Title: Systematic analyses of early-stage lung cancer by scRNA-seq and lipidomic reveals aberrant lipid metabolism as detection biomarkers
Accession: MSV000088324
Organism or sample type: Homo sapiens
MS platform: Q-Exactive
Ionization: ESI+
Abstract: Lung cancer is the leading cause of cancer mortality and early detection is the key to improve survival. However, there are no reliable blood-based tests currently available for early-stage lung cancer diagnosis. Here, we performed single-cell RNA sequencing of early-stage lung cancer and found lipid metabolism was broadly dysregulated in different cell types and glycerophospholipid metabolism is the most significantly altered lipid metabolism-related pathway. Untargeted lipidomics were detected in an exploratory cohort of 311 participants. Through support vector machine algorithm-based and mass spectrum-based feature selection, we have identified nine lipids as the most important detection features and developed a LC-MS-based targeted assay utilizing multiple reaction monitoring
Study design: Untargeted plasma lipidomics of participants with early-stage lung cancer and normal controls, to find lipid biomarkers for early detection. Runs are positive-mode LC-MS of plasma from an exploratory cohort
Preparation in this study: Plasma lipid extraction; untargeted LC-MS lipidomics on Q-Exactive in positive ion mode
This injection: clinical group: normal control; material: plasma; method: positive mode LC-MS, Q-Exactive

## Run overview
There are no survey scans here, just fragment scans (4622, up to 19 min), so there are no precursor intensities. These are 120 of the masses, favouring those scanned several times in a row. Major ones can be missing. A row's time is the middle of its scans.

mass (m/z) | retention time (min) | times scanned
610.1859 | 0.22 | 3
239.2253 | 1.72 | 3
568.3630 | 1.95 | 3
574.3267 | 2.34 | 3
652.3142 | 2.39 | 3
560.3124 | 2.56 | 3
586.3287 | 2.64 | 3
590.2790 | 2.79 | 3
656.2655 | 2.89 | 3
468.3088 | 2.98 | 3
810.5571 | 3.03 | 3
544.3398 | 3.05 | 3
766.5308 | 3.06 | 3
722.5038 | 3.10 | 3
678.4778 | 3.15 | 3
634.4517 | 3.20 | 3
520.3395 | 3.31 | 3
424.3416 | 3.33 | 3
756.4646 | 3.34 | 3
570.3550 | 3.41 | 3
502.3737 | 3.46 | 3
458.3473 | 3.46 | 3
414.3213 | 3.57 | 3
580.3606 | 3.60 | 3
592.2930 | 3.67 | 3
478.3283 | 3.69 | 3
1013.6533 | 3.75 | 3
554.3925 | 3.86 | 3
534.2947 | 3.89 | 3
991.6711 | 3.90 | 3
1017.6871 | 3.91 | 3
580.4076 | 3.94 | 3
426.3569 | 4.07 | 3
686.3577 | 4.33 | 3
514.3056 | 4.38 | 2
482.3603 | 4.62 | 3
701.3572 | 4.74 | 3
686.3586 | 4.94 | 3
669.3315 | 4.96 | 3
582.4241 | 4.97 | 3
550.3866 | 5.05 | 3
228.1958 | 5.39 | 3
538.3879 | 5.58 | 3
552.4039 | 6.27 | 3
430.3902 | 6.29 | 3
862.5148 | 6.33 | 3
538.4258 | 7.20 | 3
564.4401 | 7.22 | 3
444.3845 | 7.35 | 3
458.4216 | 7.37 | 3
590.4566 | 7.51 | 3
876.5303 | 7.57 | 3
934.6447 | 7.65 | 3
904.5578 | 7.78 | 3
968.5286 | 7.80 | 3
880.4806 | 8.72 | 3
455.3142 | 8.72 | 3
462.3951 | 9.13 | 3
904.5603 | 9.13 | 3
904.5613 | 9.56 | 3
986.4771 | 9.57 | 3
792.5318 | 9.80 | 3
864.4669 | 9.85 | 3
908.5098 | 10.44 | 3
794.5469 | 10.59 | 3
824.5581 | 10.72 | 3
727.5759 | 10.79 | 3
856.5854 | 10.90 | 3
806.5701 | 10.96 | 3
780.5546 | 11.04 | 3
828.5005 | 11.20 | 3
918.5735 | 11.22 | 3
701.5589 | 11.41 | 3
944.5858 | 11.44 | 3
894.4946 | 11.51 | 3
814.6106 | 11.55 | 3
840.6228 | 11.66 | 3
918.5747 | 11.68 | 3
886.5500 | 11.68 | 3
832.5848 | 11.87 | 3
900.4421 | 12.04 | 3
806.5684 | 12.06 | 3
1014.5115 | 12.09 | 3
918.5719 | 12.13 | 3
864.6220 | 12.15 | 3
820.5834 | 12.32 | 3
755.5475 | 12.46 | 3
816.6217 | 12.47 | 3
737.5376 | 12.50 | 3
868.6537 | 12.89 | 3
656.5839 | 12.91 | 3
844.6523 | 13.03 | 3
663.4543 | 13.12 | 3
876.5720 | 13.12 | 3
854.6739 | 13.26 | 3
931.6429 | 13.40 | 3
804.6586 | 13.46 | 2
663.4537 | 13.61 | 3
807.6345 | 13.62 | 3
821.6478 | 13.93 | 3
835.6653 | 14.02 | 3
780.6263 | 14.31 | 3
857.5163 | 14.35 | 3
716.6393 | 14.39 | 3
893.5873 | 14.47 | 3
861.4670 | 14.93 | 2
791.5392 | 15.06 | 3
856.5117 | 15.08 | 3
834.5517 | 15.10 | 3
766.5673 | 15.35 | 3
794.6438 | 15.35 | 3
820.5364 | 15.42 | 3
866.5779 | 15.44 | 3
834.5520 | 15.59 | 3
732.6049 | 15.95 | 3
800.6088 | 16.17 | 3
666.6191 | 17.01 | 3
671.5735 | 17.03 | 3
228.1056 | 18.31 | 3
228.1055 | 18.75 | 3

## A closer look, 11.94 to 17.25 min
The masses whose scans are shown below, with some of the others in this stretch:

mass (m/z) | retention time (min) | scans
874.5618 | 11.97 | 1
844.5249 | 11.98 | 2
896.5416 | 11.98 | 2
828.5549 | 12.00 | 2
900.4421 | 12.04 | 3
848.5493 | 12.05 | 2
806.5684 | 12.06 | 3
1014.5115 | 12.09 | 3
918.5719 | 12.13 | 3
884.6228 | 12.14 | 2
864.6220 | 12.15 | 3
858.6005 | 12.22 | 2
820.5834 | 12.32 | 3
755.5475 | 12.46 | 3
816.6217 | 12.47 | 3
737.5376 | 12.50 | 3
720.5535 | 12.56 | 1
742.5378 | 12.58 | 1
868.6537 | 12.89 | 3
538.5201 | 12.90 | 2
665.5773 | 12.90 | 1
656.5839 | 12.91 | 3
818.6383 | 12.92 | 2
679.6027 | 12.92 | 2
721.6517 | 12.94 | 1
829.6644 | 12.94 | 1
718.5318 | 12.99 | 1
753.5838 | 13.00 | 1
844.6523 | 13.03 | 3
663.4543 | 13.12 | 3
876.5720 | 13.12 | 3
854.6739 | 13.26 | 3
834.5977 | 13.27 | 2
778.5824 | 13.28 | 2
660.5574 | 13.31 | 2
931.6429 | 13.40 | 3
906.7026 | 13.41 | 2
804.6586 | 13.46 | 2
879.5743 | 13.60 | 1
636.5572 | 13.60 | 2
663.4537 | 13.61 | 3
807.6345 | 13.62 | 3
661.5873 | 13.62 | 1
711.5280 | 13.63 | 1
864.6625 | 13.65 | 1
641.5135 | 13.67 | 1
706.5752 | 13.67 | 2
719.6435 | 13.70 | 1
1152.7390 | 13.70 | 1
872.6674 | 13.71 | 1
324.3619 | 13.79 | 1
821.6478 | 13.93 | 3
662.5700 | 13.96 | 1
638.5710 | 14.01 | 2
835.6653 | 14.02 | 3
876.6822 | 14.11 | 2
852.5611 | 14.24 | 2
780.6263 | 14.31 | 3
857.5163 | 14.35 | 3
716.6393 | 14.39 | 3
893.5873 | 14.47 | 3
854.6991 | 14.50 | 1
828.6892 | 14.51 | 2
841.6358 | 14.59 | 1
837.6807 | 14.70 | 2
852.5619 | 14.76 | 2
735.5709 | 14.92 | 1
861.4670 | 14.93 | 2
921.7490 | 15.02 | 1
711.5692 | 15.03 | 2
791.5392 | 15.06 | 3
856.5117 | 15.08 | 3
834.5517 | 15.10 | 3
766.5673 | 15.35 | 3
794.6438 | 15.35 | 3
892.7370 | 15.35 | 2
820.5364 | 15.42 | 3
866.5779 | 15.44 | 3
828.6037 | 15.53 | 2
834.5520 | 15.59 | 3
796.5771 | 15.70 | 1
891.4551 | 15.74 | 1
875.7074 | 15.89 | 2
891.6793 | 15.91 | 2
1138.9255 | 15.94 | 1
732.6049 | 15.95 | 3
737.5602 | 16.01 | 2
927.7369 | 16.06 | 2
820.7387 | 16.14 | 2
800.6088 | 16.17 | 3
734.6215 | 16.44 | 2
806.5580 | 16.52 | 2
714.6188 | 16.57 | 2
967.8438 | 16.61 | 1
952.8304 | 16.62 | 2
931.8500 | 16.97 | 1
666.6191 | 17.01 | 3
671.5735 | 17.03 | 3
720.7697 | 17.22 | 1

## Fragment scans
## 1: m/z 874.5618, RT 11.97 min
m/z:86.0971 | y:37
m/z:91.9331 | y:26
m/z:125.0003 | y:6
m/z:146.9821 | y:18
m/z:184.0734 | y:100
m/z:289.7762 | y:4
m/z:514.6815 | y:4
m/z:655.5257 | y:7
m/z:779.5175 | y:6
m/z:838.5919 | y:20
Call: Best ion formula, uncertain: C47H82NNaO10P+. This ion alone may not settle the call. (p = 0.77)

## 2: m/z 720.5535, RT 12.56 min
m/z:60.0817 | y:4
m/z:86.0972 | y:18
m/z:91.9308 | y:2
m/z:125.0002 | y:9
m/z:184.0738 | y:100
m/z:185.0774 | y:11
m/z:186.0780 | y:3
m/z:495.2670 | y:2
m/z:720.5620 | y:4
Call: phosphatidylcholine; PC 31:0; C39H78NO8P; [M+H]+.

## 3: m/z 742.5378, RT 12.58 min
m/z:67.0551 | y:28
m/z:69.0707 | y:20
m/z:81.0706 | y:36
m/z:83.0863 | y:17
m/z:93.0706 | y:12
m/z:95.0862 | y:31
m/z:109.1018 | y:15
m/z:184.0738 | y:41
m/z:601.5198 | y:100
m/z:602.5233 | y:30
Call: Appears at about the same time as scan 2, and together they fit one molecule, C39H78NO8P, as [M+H]+ there and [M+Na]+ here. That would make the ion C39H78NNaO8P+.

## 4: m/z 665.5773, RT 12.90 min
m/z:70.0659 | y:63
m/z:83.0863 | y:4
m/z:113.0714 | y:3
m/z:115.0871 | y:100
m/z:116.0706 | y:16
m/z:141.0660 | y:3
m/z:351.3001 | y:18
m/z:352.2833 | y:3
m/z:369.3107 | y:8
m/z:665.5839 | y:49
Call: Likely formula C40H76N2O5 ([M+H]+, ion C40H77N2O5+). (p = 0.96). Likely class: Carboxylic acids and derivatives.
Possible structures for C40H76N2O5 [M+H]+ (probability):
  CCCCCCCCCCCCCC(CC(=O)NC(CCCN)C(=O)O)OC(=O)CCCCCCCCCC1CC1CCCCCC: 0.47
  CCCCCCCCCC=CCCCCCCCC(=O)OC(CCCCCCCC)CCCCCCC(=O)NC(CCCN)C(=O)O: 0.12
  CCCCCCC=CCCCCCCCC(=O)OC(CCCCCCCCCC)CCCCCCCC(=O)NC(CCCN)C(=O)O: 0.03
  other: 0.38

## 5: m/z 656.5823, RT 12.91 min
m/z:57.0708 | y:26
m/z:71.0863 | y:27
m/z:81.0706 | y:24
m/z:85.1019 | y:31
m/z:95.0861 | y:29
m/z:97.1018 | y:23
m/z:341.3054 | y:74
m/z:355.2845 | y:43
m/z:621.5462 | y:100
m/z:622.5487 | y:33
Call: Composition C39H78NO6+; not identified further. (p = 0.96) Likely class: Glycerolipids.

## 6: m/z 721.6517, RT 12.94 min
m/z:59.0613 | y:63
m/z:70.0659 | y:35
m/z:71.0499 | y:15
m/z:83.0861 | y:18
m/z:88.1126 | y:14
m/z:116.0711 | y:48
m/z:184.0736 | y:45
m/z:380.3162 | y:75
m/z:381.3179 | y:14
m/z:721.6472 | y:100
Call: Fragments with one fitting formula: 116.0711 C5H10NO2+, 88.1126 C5H14N+, 83.0861 C6H11+, 70.0659 C4H8N+, 59.0613 C2H7N2+. Often a marker: 70.0659 (proline immonium); isomers are possible.

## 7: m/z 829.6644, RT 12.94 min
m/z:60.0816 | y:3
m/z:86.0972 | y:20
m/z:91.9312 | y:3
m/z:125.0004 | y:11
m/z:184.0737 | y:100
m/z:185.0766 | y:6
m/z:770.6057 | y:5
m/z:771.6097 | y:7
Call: A weak lead: SM 45:6;O2, C50H91N2O6P, [M+H-H2O]+. (p = 0.60)

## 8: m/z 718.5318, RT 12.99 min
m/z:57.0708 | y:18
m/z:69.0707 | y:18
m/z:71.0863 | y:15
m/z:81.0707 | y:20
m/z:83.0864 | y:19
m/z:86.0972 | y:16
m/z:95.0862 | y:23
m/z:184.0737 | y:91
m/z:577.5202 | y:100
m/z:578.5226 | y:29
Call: Composition C39H77NO8P+; not identified further. (p = 0.98) Likely class: Glycerophospholipids.

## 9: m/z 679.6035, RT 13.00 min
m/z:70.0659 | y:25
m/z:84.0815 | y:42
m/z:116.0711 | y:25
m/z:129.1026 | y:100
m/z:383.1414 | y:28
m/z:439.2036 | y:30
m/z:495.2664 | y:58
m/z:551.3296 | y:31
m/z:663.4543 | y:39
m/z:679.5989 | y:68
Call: Best ion formula, uncertain: C41H79N2O5+. This scan alone may not settle the call.

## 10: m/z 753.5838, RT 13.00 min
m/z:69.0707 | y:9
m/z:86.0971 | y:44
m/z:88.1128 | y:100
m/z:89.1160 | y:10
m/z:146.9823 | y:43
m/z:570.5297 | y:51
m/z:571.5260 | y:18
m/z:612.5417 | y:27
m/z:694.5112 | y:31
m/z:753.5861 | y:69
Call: Losses from the precursor: C3H9N to 694.5112. Likely formula C41H83N2O6P ([M+Na]+, ion C41H83N2NaO6P+). (p = 0.75) Likely class: Sphingolipids.

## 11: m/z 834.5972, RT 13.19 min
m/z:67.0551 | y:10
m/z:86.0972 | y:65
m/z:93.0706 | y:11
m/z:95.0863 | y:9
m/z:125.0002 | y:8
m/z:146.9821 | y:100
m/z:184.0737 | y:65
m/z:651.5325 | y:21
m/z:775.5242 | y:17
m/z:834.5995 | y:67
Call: Composition C46H86NNaO8P+; not identified further. (p = 0.90) Likely class: Glycerophospholipids.

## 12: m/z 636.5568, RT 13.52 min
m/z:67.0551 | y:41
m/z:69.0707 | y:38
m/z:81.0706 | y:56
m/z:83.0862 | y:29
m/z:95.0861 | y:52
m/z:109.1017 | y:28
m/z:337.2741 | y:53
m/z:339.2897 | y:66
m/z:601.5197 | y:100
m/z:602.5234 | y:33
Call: diacylglycerol; DG 18:1_18:2; C39H70O5; [M+NH4]+.

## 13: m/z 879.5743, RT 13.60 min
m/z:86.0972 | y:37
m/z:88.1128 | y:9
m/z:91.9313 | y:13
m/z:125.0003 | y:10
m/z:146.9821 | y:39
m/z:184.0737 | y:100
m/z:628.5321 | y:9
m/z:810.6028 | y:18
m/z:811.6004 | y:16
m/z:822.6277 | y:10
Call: Fragments with one fitting formula: 88.1128 C5H14N+, 86.0972 C5H12N+.

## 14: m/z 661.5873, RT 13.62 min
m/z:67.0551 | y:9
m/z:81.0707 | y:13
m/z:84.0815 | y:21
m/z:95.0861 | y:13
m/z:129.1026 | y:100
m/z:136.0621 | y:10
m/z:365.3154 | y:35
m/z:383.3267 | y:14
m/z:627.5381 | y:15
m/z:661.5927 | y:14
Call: Fragments with one fitting formula: 95.0861 C7H11+, 84.0815 C5H10N+, 81.0707 C6H9+, 67.0551 C5H7+. Often a marker: 84.0815 (lysine or pipecolate immonium); isomers are possible. Candidate ion formulas, none certain: C41H77N2O4+ 0.22.

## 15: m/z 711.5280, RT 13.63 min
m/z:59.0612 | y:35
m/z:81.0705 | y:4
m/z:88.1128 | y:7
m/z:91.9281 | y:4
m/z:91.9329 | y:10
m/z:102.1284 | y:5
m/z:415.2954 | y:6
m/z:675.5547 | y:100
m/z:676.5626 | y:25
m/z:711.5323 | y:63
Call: Losses from the precursor: HCl to 675.5547. Fragments with one fitting formula: 88.1128 C5H14N+, 59.0612 C2H7N2+.

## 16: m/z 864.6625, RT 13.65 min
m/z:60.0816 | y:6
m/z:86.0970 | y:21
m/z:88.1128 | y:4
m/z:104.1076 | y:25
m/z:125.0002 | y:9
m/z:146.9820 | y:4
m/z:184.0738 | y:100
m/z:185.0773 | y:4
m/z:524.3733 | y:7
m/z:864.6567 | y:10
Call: Fragments with one fitting formula: 104.1076 C5H14NO+, 86.0970 C5H12N+, 60.0816 C3H10N+. Often a marker: 104.1076 (choline); isomers are possible.

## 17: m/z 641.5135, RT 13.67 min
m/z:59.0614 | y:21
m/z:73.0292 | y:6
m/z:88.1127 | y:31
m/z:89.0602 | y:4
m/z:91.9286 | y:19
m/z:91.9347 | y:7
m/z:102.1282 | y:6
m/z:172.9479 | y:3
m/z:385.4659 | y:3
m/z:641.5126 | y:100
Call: Elutes with scan 12, and the two masses fit one molecule, C39H70O5, as [M+NH4]+ there and [M+Na]+ here. That would make the ion C39H70NaO5+.

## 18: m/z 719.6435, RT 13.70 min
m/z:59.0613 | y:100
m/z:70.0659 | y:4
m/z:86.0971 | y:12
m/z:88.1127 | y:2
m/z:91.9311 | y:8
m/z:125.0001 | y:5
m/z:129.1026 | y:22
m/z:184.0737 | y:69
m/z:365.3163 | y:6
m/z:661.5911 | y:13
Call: Fragments with one fitting formula: 86.0971 C5H12N+, 59.0613 C2H7N2+.

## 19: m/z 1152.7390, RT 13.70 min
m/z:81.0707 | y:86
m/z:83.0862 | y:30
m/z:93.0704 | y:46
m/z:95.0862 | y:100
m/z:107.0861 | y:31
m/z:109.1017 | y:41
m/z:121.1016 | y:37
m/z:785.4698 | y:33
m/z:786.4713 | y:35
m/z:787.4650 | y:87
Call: Fragments with one fitting formula: 121.1016 C9H13+, 109.1017 C8H13+, 95.0862 C7H11+, 93.0704 C7H9+, 81.0707 C6H9+.

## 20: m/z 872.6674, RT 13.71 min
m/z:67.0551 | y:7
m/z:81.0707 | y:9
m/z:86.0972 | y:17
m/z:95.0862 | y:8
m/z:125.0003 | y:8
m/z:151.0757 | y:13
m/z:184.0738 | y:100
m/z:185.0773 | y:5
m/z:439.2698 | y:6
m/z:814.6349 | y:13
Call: Fragments with one fitting formula: 95.0862 C7H11+, 86.0972 C5H12N+, 81.0707 C6H9+, 67.0551 C5H7+.

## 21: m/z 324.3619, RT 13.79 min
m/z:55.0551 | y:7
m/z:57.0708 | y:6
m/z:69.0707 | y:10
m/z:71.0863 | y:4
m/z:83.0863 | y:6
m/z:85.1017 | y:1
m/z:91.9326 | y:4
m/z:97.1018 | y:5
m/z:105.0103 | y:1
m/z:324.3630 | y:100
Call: Composition C22H46N+; not identified further. (p = 1.00)

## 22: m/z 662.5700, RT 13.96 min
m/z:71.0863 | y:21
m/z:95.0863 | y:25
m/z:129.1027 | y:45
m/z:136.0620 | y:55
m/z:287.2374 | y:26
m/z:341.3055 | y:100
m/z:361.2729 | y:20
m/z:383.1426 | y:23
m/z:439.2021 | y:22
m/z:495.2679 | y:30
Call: Composition C41H76NO5+; not identified further. (p = 0.97) Likely class: Glycerolipids.

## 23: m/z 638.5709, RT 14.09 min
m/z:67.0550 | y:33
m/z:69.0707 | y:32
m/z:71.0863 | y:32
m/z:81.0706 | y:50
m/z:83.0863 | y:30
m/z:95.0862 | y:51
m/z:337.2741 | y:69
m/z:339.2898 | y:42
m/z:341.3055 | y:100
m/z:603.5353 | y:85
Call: Composition C39H76NO5+; not identified further. (p = 1.00) Likely class: Glycerolipids.

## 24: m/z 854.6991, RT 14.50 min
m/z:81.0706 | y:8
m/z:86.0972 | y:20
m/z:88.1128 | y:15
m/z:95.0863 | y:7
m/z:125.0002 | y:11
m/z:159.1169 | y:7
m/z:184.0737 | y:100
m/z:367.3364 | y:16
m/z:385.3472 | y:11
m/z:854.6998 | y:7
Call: ether phosphatidylcholine; PC O-42:3; C50H96NO7P; [M+H]+. Only the total of carbons and double bonds is known.

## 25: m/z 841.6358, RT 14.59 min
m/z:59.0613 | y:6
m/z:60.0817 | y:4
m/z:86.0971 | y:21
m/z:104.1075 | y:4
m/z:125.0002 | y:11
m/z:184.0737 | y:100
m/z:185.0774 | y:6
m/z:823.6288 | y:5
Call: Fragments with one fitting formula: 86.0971 C5H12N+, 59.0613 C2H7N2+.

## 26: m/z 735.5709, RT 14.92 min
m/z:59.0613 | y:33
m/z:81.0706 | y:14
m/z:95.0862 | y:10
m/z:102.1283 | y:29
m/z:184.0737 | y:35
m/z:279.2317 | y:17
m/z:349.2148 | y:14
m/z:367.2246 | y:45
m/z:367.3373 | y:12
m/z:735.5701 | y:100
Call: Fragments with one fitting formula: 102.1283 C6H16N+, 95.0862 C7H11+, 81.0706 C6H9+, 59.0613 C2H7N2+.

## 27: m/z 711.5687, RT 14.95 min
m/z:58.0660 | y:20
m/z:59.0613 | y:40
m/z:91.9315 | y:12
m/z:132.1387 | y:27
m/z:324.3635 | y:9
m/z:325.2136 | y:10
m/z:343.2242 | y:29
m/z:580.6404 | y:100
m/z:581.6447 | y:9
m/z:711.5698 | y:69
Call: Best ion formula, uncertain: C47H76NaO3+. This scan alone may not settle the call. Some main peaks are unassigned, so the spectrum may be mixed.

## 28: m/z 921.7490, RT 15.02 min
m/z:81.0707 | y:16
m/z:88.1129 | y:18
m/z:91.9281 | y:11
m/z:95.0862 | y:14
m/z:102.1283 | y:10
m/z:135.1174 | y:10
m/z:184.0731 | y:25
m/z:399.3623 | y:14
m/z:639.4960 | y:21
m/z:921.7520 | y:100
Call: Fragments with one fitting formula: 135.1174 C10H15+, 102.1283 C6H16N+, 95.0862 C7H11+, 88.1129 C5H14N+, 81.0707 C6H9+.

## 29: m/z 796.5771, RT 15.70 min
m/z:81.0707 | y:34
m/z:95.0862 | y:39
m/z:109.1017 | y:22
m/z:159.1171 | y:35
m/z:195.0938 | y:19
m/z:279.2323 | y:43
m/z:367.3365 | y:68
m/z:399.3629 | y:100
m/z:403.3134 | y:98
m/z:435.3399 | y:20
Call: Fragments with one fitting formula: 109.1017 C8H13+, 95.0862 C7H11+, 81.0707 C6H9+.

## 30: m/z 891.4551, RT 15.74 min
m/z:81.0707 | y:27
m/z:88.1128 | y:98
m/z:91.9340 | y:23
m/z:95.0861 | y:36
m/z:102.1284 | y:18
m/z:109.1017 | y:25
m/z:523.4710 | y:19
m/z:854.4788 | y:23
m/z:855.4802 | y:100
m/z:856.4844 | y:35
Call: Losses from the precursor: HCl to 855.4802. Fragments with one fitting formula: 109.1017 C8H13+, 102.1284 C6H16N+, 95.0861 C7H11+, 88.1128 C5H14N+, 81.0707 C6H9+.

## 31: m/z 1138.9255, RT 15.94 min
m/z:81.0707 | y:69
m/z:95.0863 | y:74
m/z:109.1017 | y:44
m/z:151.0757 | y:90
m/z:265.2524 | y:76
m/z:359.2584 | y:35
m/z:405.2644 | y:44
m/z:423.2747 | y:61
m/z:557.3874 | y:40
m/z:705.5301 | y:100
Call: Fragments with one fitting formula: 109.1017 C8H13+, 95.0863 C7H11+, 81.0707 C6H9+.

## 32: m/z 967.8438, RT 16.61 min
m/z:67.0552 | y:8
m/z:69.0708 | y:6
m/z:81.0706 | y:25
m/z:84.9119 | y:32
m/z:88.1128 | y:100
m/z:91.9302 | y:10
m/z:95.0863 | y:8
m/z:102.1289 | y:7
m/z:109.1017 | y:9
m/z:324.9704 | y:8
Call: Best ion formula, uncertain: C61H111N2O6+. This ion alone may not settle the call. (p = 0.87)

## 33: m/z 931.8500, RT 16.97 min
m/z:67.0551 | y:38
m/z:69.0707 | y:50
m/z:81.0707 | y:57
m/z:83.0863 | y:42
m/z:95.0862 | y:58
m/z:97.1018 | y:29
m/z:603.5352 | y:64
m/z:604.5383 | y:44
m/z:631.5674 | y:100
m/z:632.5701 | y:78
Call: Best ion formula, uncertain: C58H111N2O6+. This ion alone may not settle the call. (p = 0.86)

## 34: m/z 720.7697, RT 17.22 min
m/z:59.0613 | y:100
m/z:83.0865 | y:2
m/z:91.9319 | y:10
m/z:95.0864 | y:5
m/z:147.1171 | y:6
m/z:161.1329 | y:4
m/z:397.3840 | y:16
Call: Fragments with one fitting formula: 95.0864 C7H11+, 59.0613 C2H7N2+.

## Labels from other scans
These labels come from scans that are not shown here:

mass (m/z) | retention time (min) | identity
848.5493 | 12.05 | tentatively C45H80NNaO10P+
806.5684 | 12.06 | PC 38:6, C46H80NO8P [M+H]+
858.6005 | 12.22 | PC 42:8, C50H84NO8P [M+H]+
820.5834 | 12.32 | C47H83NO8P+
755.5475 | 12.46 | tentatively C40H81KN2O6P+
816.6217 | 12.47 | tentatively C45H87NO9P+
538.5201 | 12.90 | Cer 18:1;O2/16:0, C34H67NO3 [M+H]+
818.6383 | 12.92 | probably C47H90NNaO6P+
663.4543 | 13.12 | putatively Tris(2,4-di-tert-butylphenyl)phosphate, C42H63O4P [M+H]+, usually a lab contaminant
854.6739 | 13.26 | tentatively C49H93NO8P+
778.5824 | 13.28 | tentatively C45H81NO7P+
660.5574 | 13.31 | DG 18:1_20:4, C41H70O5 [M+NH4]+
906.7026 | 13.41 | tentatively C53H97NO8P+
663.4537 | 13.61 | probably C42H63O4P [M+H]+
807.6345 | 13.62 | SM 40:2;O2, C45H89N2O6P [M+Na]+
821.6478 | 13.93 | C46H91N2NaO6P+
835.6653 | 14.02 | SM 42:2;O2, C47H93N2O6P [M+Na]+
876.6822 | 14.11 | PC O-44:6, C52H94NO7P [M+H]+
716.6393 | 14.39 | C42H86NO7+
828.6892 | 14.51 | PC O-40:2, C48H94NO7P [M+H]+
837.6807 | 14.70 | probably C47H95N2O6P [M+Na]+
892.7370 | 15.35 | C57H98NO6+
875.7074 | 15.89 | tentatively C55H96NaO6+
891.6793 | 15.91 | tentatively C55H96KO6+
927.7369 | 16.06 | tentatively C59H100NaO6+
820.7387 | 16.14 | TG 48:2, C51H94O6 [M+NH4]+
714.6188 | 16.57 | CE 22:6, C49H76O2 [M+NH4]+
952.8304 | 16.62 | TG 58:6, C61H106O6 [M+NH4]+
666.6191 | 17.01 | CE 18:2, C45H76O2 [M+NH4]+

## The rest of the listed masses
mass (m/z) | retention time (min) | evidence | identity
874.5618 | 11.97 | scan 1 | tentatively C47H82NNaO10P+
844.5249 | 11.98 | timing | probably [M+K]+ of the molecule that gives 806.5684 (PC 38:6)
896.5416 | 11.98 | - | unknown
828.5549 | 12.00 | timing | probably [M+Na]+ of the molecule that gives 806.5684 (PC 38:6)
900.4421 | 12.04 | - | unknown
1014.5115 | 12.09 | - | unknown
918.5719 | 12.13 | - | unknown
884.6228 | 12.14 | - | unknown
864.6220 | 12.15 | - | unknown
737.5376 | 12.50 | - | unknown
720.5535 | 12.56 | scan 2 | PC 31:0, C39H78NO8P [M+H]+
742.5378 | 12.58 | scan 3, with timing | probably [M+Na]+ of the molecule that gives 720.5535 (PC 31:0)
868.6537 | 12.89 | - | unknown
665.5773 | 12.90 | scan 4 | probably C40H76N2O5 [M+H]+
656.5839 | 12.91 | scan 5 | C39H78NO6+
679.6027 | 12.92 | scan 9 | tentatively C41H79N2O5+
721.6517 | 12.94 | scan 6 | unknown
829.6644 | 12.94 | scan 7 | tentatively SM 45:6;O2, C50H91N2O6P [M+H-H2O]+
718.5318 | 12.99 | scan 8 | C39H77NO8P+
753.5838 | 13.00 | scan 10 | probably C41H83N2O6P [M+Na]+
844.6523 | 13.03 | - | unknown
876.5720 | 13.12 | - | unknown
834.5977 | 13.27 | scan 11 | C46H86NNaO8P+
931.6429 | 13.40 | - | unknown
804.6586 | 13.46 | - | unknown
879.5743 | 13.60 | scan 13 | unknown
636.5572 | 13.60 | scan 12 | DG 18:1_18:2, C39H70O5 [M+NH4]+
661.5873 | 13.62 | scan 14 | unknown
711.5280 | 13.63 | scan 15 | unknown
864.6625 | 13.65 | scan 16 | unknown
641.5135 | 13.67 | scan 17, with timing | probably [M+Na]+ of the molecule that gives 636.5572 (DG 18:1_18:2)
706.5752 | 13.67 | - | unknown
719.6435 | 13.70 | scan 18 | unknown
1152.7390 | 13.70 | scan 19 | unknown
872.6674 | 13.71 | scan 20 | unknown
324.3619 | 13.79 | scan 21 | C22H46N+
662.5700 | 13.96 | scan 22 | C41H76NO5+
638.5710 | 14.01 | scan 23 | C39H76NO5+
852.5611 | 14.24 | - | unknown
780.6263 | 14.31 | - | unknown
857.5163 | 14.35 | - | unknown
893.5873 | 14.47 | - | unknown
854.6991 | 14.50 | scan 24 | PC O-42:3, C50H96NO7P [M+H]+
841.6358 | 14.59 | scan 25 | unknown
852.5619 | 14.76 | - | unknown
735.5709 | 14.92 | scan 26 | unknown
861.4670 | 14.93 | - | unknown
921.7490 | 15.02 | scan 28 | unknown
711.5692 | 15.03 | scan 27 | tentatively C47H76NaO3+ (the spectrum may be mixed)
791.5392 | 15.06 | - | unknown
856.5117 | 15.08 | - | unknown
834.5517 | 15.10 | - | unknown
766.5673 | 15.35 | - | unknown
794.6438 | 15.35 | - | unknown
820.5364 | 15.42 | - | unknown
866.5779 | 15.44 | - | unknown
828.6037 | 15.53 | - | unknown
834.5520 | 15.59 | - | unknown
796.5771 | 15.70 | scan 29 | unknown
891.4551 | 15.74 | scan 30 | unknown
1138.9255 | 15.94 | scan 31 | unknown
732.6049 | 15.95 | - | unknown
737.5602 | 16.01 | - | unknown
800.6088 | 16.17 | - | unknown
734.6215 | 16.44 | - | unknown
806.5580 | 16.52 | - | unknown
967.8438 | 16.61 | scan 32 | tentatively C61H111N2O6+
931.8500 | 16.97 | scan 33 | tentatively C58H111N2O6+
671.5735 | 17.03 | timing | probably [M+Na]+ of the molecule that gives 666.6191 (CE 18:2)
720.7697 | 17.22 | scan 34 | unknown

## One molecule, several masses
- At 12.06 min, 3 masses probably come from one molecule, PC 38:6 (C46H80NO8P): 806.5684 [M+H]+, 828.5549 [M+Na]+ and 844.5249 [M+K]+.
- At 12.56 min, 2 masses probably come from one molecule, PC 31:0 (C39H78NO8P): 720.5535 [M+H]+ and 742.5378 [M+Na]+.
- At 13.60 min, 2 masses probably come from one molecule, DG 18:1_18:2 (C39H70O5): 636.5572 [M+NH4]+ and 641.5135 [M+Na]+.
- At 17.01 min, 2 masses probably come from one molecule, CE 18:2 (C45H76O2): 666.6191 [M+NH4]+ and 671.5735 [M+Na]+.